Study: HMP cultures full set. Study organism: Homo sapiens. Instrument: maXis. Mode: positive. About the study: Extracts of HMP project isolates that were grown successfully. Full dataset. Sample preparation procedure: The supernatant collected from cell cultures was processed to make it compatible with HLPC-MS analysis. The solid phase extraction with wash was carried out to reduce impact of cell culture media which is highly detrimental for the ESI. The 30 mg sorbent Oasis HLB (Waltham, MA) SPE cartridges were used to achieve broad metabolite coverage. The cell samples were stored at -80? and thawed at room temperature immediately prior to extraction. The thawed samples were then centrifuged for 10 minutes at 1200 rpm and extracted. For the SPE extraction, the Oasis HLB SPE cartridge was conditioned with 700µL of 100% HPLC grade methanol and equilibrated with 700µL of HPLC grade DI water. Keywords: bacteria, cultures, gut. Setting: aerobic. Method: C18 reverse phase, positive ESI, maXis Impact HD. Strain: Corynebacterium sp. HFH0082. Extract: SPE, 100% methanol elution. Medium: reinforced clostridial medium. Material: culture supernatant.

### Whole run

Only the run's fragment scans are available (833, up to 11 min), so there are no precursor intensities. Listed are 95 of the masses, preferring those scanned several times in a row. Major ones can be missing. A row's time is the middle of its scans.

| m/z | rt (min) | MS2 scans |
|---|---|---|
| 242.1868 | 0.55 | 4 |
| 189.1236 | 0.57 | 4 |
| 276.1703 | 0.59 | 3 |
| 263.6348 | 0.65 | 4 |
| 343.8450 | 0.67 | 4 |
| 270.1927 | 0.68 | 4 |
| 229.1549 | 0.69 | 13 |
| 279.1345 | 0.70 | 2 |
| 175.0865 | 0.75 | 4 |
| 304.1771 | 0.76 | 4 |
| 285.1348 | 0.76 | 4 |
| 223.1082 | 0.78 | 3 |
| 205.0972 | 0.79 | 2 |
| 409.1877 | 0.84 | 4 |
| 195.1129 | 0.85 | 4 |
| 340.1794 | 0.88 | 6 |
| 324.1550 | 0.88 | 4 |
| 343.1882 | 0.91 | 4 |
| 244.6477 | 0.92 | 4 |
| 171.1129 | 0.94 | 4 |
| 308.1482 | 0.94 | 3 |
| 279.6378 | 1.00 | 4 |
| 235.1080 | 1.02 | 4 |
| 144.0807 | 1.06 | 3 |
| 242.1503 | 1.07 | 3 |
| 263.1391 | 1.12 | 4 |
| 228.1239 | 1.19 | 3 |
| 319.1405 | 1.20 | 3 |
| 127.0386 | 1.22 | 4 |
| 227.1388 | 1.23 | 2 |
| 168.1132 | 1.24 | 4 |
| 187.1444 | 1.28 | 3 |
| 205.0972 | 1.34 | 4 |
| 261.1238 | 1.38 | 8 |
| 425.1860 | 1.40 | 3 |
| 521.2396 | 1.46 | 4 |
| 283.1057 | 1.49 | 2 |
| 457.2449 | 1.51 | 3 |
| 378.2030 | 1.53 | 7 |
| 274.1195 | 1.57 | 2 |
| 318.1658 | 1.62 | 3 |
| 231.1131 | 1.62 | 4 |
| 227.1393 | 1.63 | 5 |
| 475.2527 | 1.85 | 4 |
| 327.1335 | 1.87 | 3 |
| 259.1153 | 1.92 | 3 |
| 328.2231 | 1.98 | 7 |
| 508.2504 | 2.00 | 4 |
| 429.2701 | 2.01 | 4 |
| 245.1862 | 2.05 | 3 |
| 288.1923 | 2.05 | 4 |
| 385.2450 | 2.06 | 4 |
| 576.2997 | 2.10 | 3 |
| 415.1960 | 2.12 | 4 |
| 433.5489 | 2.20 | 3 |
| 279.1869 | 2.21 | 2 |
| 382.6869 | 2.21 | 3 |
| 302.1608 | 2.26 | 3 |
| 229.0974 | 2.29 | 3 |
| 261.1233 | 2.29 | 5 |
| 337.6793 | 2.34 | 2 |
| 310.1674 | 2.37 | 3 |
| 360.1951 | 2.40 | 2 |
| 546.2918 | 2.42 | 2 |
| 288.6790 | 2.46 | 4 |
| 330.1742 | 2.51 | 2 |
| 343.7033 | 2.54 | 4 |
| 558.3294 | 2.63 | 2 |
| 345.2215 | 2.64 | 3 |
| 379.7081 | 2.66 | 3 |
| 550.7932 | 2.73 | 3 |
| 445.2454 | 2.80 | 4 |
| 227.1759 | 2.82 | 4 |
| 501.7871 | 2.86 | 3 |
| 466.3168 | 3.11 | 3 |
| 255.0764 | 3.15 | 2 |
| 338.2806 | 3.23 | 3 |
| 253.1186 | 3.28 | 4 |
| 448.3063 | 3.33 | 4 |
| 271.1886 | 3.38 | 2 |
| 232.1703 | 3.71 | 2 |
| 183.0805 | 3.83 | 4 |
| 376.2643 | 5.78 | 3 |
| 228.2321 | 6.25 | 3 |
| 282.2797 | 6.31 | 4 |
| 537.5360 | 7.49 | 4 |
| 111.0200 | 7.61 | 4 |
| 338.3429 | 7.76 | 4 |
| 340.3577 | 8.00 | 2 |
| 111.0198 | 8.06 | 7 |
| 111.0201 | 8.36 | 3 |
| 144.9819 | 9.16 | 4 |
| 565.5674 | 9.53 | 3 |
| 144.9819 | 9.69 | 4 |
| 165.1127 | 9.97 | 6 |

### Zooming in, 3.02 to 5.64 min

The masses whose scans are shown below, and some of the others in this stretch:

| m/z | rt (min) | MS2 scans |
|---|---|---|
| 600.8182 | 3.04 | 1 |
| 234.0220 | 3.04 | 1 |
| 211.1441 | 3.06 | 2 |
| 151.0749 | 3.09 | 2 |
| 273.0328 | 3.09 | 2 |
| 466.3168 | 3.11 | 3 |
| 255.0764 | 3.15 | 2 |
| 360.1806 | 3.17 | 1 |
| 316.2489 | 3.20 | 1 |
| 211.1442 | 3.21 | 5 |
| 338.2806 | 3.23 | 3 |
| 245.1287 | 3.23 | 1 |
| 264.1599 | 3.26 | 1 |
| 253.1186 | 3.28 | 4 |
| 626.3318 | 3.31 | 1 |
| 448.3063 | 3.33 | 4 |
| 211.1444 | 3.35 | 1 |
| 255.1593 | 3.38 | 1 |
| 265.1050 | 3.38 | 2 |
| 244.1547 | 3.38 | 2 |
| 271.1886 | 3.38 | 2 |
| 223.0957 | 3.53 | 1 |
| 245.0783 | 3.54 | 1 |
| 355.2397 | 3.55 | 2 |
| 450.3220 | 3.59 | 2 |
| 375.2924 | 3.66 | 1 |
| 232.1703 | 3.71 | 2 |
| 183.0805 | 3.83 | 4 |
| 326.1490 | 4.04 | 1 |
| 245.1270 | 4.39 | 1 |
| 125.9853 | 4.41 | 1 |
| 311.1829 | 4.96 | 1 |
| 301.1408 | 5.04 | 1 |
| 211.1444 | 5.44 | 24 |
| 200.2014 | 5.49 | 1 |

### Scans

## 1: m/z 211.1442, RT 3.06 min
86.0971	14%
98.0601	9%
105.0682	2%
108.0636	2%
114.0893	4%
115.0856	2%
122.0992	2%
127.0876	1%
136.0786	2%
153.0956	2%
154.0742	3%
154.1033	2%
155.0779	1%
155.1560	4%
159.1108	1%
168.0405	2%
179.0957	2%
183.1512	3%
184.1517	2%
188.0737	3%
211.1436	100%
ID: [M+H]+ of C11H18N2O2; a weak lead is Cyclo(proline-leucine), CC(C)CC1NC(=O)C2CCCN2C1=O or something close to it.

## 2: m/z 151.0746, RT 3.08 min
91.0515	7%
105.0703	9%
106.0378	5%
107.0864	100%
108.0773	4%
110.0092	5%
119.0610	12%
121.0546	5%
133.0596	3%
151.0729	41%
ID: Likely formula C9H10O2 ([M+H]+, ion C9H11O2+). A better scan would help confirm this.
Ranked candidates for C9H10O2 [M+H]+:
- 3,4-Dimethylbenzoic acid, Cc1ccc(C(=O)O)cc1C: 0.09
- 3,5-dimethylbenzoic acid, Cc1cc(C)cc(C(=O)O)c1: 0.05
- something else: 0.86
Assigned peaks:
- 105.0703 C8H9+ (loss of CH2O2)
- 107.0864 C8H11+ (loss of CO2)

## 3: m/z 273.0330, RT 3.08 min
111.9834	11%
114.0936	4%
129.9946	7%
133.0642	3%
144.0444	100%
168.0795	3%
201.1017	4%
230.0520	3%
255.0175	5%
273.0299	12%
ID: Likely formula C13H8N2O3S ([M+H]+, ion C13H9N2O3S+). A better scan would help confirm this.
Ranked candidates for C13H8N2O3S [M+H]+:
- Indolokine A5, O=C(O)c1csc(C(=O)c2c[nH]c3ccccc23)n1: 0.27
- 1H-indole-3-carbonyl 1,3-thiazole-4-carboxylate, O=C(OC(=O)c1c[nH]c2ccccc12)c1cscn1: 0.13
- something else: 0.60
Assigned peaks:
- 129.9946 C4H4NO2S+
- 144.0444 C9H6NO+
- 273.0299 C13H9N2O3S+ precursor

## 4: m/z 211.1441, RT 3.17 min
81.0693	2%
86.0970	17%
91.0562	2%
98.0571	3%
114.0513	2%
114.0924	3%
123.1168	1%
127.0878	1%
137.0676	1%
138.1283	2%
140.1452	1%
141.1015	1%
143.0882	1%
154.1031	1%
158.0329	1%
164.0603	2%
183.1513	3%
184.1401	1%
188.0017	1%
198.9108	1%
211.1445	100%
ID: [M+H]+ of C11H18N2O2; a weak lead is Cyclo(proline-leucine), CC(C)CC1NC(=O)C2CCCN2C1=O or something close to it.
Ranked candidates for C11H18N2O2 [M+H]+:
- Cyclo(proline-leucine), CC(C)CC1NC(=O)C2CCCN2C1=O: 0.43
- CCCCC1NC(=O)C2CCCN2C1=O: 0.08
- something else: 0.49
Assigned peaks:
- 81.0693 C6H9+
- 86.0970 C5H12N+
- 123.1168 C9H15+ (loss of C2H4N2O2)
- 138.1283 C9H16N+ (loss of C2H3NO2)
- 141.1015 C7H13N2O+ (loss of C4H6O)
- 211.1445 C11H19N2O2+ precursor

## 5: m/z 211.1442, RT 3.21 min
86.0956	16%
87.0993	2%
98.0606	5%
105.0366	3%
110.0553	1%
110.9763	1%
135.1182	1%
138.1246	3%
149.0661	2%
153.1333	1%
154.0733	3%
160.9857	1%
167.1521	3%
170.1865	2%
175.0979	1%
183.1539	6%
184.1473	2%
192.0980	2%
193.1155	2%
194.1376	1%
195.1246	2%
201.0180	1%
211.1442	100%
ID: Likely formula C11H18N2O2 ([M+H]+, ion C11H19N2O2+).

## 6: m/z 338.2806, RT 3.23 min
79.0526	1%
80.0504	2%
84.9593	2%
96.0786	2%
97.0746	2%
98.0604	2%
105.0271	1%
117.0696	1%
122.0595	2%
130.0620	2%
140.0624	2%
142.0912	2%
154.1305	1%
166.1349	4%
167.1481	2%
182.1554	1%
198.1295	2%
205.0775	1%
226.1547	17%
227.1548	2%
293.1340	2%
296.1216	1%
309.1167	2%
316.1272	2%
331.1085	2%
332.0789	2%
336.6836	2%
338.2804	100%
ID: Candidate ion formulas, none certain: C19H36N3O2+, score 0.15. Low-mass fragments fit 117.0696 C9H9+, 98.0604 C5H8NO+, 80.0504 C5H6N+.

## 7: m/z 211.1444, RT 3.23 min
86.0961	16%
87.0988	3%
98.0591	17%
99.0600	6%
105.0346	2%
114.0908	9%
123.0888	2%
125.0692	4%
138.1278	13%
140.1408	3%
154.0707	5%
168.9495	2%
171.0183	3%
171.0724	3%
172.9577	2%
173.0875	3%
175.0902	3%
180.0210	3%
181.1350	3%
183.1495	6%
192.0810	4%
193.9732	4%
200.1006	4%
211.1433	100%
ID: [M+H]+ of C11H18N2O2; a weak lead is Cyclo(proline-leucine), CC(C)CC1NC(=O)C2CCCN2C1=O or something close to it.
Ranked candidates for C11H18N2O2 [M+H]+:
- Cyclo(proline-leucine), CC(C)CC1NC(=O)C2CCCN2C1=O: 0.43
- something else: 0.57
Assigned peaks:
- 86.0961 C5H12N+
- 98.0591 C5H8NO+
- 114.0908 C6H12NO+ (loss of C5H7NO)
- 138.1278 C9H16N+ (loss of C2H3NO2)
- 183.1495 C10H19N2O+ (loss of CO)
- 211.1433 C11H19N2O2+ precursor

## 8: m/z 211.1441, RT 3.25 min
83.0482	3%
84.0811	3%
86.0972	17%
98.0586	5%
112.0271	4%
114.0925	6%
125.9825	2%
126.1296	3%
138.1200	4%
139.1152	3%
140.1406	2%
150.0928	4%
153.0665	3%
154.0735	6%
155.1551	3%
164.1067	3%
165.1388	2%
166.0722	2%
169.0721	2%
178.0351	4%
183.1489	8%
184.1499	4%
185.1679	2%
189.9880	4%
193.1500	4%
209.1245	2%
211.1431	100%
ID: [M+H]+ of C11H18N2O2; a weak lead is Cyclo(proline-leucine), CC(C)CC1NC(=O)C2CCCN2C1=O or something close to it. Likely class: Carboxylic acids and derivatives.
Ranked candidates for C11H18N2O2 [M+H]+:
- Cyclo(proline-leucine), CC(C)CC1NC(=O)C2CCCN2C1=O: 0.34
- CCCCC1NC(=O)C2CCCN2C1=O: 0.04
- something else: 0.62
Assigned peaks:
- 83.0482 C5H7O+
- 84.0811 C5H10N+
- 86.0972 C5H12N+
- 98.0586 C5H8NO+
- 112.0271 C4H4N2O2+•
- 153.0665 C7H9N2O2+ (loss of C4H10)
- 154.0735 C7H10N2O2+•
- 155.1551 C9H19N2+ (loss of C2O2)
- 164.1067 C10H14NO+ (loss of CH5NO)
- 165.1388 C10H17N2+ (loss of CH2O2)
- 183.1489 C10H19N2O+ (loss of CO)
- 211.1431 C11H19N2O2+ precursor

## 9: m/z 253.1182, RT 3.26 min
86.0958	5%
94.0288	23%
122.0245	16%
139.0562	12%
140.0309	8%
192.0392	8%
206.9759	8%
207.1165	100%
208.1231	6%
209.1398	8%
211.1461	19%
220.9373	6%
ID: The ion is C12H17N2O4+. A better scan would help confirm this.

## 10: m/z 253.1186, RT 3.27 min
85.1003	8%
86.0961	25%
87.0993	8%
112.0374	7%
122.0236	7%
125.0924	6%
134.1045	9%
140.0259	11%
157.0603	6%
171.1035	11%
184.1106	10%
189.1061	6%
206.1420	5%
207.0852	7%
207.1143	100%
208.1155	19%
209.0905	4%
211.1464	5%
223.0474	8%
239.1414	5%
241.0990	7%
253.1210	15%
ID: Likely formula C12H16N2O4 ([M+H]+, ion C12H17N2O4+).

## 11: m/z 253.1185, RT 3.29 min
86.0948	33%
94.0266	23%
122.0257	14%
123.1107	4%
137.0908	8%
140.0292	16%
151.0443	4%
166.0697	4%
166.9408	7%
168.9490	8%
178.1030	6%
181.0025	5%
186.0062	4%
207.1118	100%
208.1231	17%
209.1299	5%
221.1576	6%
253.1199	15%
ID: Likely formula C12H16N2O4 ([M+H]+, ion C12H17N2O4+). A better scan would help confirm this.
Assigned peaks:
- 137.0908 C4H13N2O3+
- 207.1118 C11H15N2O2+ (loss of CH2O2)
- 253.1199 C12H17N2O4+ precursor

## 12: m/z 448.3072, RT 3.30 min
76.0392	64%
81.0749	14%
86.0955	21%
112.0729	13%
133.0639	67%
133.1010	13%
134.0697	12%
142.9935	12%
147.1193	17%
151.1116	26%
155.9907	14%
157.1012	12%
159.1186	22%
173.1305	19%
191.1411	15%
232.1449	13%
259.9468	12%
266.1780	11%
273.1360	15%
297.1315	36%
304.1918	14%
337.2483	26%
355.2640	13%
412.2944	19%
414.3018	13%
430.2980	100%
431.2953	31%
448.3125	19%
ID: Best ion formula, uncertain: C26H42NO5+.

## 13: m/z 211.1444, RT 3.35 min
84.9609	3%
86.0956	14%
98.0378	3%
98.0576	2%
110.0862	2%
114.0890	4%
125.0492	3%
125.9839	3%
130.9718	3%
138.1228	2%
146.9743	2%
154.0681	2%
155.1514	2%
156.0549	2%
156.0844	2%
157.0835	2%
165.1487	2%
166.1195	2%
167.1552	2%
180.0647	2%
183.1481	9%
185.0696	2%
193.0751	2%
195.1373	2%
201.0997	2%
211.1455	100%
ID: Losses from the precursor: CO to 183.1481, CO2 to 167.1552. Low-mass fragments fit 86.0956 C5H12N+. Commonly read as 86.0956 (leucine or isoleucine immonium), though other structures fit.

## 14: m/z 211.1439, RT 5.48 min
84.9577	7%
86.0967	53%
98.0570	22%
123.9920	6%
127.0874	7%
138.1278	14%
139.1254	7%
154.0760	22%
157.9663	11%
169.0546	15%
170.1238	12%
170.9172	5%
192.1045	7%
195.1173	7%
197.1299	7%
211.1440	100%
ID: Likely formula C11H18N2O2 ([M+H]+, ion C11H19N2O2+).

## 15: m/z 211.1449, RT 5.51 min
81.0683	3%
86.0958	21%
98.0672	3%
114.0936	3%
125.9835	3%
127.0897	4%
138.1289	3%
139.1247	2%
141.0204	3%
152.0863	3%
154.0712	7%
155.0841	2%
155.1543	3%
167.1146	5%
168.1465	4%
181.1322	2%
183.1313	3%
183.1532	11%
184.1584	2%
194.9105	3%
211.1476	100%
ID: Low-mass fragments fit 155.1543 C9H19N2+, 86.0958 C5H12N+. Commonly read as 86.0958 (leucine or isoleucine immonium), though other structures fit.

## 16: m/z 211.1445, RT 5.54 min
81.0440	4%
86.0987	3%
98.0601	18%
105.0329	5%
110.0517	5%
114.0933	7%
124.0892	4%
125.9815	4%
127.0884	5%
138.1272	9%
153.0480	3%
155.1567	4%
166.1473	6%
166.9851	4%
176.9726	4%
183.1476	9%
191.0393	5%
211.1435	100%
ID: [M+H]+ of C11H18N2O2; a weak lead is Cyclo(proline-leucine), CC(C)CC1NC(=O)C2CCCN2C1=O or something close to it. Likely class: Carboxylic acids and derivatives.
Ranked candidates for C11H18N2O2 [M+H]+:
- Cyclo(proline-leucine), CC(C)CC1NC(=O)C2CCCN2C1=O: 0.43
- CCCCC1NC(=O)C2CCCN2C1=O: 0.10
- something else: 0.47
Assigned peaks:
- 81.0440 C4H5N2+
- 98.0601 C5H8NO+
- 105.0329 C7H5O+
- 138.1272 C9H16N+ (loss of C2H3NO2)
- 183.1476 C10H19N2O+ (loss of CO)
- 211.1435 C11H19N2O2+ precursor

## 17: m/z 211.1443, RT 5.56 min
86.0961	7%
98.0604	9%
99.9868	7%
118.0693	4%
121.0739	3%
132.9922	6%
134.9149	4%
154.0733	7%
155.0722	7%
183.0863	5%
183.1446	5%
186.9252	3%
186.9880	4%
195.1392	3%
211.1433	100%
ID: [M+H]+ of C11H18N2O2; a weak lead is Cyclo(proline-leucine), CC(C)CC1NC(=O)C2CCCN2C1=O or something close to it.

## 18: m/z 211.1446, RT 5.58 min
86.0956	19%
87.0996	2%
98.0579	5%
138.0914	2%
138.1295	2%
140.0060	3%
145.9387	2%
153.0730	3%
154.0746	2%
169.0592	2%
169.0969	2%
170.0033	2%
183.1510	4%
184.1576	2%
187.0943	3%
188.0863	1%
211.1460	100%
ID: Losses from the precursor: C3H6 to 169.0969. Low-mass fragments fit 86.0956 C5H12N+. Commonly read as 86.0956 (leucine or isoleucine immonium), though other structures fit.

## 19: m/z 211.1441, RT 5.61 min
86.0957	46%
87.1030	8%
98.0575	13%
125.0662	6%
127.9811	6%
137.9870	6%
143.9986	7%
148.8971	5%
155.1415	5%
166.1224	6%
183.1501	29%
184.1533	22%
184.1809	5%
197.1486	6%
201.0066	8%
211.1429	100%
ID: Likely formula C11H18N2O2 ([M+H]+, ion C11H19N2O2+).
Ranked candidates for C11H18N2O2 [M+H]+:
- Cyclo(proline-leucine), CC(C)CC1NC(=O)C2CCCN2C1=O: 0.19
- something else: 0.81
Assigned peaks:
- 86.0957 C5H12N+
- 155.1415 C10H19O+ (loss of CN2O)
- 166.1224 C10H16NO+ (loss of CH3NO)
- 183.1501 C10H19N2O+ (loss of CO)
- 211.1429 C11H19N2O2+ precursor

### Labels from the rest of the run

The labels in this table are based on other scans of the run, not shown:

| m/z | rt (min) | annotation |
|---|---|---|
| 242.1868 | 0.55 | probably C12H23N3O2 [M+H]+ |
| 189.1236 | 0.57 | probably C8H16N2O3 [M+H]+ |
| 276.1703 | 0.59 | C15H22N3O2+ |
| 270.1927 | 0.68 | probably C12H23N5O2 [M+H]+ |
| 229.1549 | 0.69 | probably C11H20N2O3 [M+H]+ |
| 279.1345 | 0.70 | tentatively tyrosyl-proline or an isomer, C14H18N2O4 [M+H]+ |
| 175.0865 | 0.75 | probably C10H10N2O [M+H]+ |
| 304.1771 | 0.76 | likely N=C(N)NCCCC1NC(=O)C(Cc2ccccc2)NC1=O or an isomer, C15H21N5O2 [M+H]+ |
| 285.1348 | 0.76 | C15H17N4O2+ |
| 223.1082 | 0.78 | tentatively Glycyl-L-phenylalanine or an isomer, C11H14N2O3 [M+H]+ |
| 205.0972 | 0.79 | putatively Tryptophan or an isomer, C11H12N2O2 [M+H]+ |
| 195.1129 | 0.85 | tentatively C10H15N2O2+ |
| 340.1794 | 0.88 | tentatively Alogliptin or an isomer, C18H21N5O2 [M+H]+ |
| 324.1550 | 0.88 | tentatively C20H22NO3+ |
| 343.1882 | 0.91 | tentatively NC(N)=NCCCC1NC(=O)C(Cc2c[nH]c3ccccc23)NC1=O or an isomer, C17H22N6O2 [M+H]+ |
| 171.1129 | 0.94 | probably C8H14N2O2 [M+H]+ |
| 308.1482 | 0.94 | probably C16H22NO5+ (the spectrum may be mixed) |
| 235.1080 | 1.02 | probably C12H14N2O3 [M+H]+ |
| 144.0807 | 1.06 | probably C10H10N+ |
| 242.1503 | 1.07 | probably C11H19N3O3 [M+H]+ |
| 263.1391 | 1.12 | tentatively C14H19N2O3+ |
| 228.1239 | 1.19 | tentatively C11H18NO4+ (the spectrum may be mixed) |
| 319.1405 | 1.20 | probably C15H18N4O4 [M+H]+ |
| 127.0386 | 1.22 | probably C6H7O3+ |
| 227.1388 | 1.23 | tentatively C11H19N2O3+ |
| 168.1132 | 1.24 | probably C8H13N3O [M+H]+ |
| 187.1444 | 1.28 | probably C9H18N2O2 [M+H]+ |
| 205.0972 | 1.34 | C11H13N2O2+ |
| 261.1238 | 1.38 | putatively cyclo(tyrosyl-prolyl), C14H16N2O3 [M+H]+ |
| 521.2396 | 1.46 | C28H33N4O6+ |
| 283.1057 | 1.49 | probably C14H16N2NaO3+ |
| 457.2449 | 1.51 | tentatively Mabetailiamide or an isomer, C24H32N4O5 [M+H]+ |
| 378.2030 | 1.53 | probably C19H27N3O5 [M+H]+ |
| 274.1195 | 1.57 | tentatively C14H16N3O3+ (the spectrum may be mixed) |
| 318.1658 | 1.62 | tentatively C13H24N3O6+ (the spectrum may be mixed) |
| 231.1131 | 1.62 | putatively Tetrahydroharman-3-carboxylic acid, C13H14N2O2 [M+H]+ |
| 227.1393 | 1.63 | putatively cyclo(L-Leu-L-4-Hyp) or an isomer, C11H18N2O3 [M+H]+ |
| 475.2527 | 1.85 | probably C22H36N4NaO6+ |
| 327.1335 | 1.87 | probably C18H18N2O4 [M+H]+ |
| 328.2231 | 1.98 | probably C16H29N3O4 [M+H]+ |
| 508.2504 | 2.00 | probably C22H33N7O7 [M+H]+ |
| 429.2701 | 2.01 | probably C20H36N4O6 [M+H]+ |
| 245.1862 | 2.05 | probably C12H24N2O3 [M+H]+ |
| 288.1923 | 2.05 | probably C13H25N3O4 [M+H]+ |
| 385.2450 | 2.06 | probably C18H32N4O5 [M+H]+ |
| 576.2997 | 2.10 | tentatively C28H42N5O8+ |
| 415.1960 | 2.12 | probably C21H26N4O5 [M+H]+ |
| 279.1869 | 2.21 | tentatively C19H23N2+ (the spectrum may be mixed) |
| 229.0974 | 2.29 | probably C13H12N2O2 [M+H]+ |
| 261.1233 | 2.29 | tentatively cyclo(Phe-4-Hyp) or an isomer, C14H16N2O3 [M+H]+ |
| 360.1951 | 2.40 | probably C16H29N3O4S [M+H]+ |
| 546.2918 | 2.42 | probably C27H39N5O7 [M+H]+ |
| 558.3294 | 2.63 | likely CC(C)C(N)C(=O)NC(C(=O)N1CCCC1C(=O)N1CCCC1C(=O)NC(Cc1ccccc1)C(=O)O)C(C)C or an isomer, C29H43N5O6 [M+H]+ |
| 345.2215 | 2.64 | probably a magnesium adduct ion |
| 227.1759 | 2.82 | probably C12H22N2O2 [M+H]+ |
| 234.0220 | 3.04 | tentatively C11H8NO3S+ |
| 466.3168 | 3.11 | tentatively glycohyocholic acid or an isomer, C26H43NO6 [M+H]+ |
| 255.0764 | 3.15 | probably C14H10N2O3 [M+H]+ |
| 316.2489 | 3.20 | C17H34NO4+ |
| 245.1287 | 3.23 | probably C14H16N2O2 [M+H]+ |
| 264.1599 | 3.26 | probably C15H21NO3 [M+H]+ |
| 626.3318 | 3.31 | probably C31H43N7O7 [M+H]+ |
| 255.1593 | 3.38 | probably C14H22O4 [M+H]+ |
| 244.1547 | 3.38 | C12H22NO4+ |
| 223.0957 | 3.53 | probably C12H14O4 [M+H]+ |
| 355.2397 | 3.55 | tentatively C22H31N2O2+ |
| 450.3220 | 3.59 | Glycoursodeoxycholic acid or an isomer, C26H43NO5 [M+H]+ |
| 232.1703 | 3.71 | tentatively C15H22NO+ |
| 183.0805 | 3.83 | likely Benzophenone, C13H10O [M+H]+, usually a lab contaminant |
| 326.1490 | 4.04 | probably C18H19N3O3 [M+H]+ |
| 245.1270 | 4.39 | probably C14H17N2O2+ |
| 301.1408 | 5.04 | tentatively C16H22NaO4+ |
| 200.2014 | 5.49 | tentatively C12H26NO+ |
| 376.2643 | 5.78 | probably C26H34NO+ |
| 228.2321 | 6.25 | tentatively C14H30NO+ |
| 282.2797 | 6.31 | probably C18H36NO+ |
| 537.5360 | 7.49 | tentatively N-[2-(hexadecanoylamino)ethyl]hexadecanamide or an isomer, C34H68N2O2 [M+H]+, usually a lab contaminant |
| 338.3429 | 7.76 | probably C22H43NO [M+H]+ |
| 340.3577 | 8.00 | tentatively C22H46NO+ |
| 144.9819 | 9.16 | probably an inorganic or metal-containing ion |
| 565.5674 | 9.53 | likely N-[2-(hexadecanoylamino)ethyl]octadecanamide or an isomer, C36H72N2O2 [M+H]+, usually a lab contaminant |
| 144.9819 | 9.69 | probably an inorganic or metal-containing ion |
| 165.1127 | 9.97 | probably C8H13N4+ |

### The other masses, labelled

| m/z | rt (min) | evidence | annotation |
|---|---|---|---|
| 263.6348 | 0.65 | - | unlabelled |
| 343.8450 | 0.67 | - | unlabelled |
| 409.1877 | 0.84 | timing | probably [2M+H]+ of the molecule that gives 205.0972 (putatively Tryptophan or an isomer) |
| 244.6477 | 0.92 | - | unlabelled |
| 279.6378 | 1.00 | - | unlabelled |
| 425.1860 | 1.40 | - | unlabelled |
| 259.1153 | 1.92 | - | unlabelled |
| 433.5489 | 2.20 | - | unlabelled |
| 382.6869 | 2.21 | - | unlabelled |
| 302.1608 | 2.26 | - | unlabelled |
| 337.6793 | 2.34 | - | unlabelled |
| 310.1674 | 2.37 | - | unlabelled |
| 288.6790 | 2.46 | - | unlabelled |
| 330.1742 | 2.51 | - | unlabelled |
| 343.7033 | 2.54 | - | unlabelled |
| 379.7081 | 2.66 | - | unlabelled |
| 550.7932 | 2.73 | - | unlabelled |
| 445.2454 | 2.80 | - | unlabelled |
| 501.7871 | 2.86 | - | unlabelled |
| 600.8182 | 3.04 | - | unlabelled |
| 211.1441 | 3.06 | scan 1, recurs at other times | tentatively Cyclo(proline-leucine) or an isomer, C11H18N2O2 [M+H]+ (perhaps background, or a peak's tail) |
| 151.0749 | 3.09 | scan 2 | probably C9H10O2 [M+H]+ |
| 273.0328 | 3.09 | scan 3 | probably C13H8N2O3S [M+H]+ |
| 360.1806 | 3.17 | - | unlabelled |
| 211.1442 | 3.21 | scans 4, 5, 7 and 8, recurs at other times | tentatively Cyclo(proline-leucine) or an isomer, C11H18N2O2 [M+H]+ (perhaps background, or a peak's tail) |
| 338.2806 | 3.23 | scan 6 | unlabelled |
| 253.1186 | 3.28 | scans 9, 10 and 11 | probably C12H16N2O4 [M+H]+ |
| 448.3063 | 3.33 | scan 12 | tentatively C26H42NO5+ |
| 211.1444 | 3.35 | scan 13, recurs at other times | unlabelled (perhaps background, or a peak's tail) |
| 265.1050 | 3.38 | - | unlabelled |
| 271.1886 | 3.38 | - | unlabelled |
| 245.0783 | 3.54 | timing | probably [M+Na]+ of the molecule that gives 223.0957 (C12H14O4) |
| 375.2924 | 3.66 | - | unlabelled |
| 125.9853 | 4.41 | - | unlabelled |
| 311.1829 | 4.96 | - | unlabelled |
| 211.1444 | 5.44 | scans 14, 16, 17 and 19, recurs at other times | tentatively Cyclo(proline-leucine) or an isomer, C11H18N2O2 [M+H]+ (perhaps background, or a peak's tail) |
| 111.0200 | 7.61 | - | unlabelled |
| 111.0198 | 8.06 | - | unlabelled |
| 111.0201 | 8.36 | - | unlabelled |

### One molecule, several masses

- At 0.79 min, 2 masses probably come from one molecule, putatively Tryptophan or an isomer (C11H12N2O2): 205.0972 [M+H]+ and 409.1877 [2M+H]+.
- At 3.53 min, 2 masses probably come from one molecule, C12H14O4: 223.0957 [M+H]+ and 245.0783 [M+Na]+.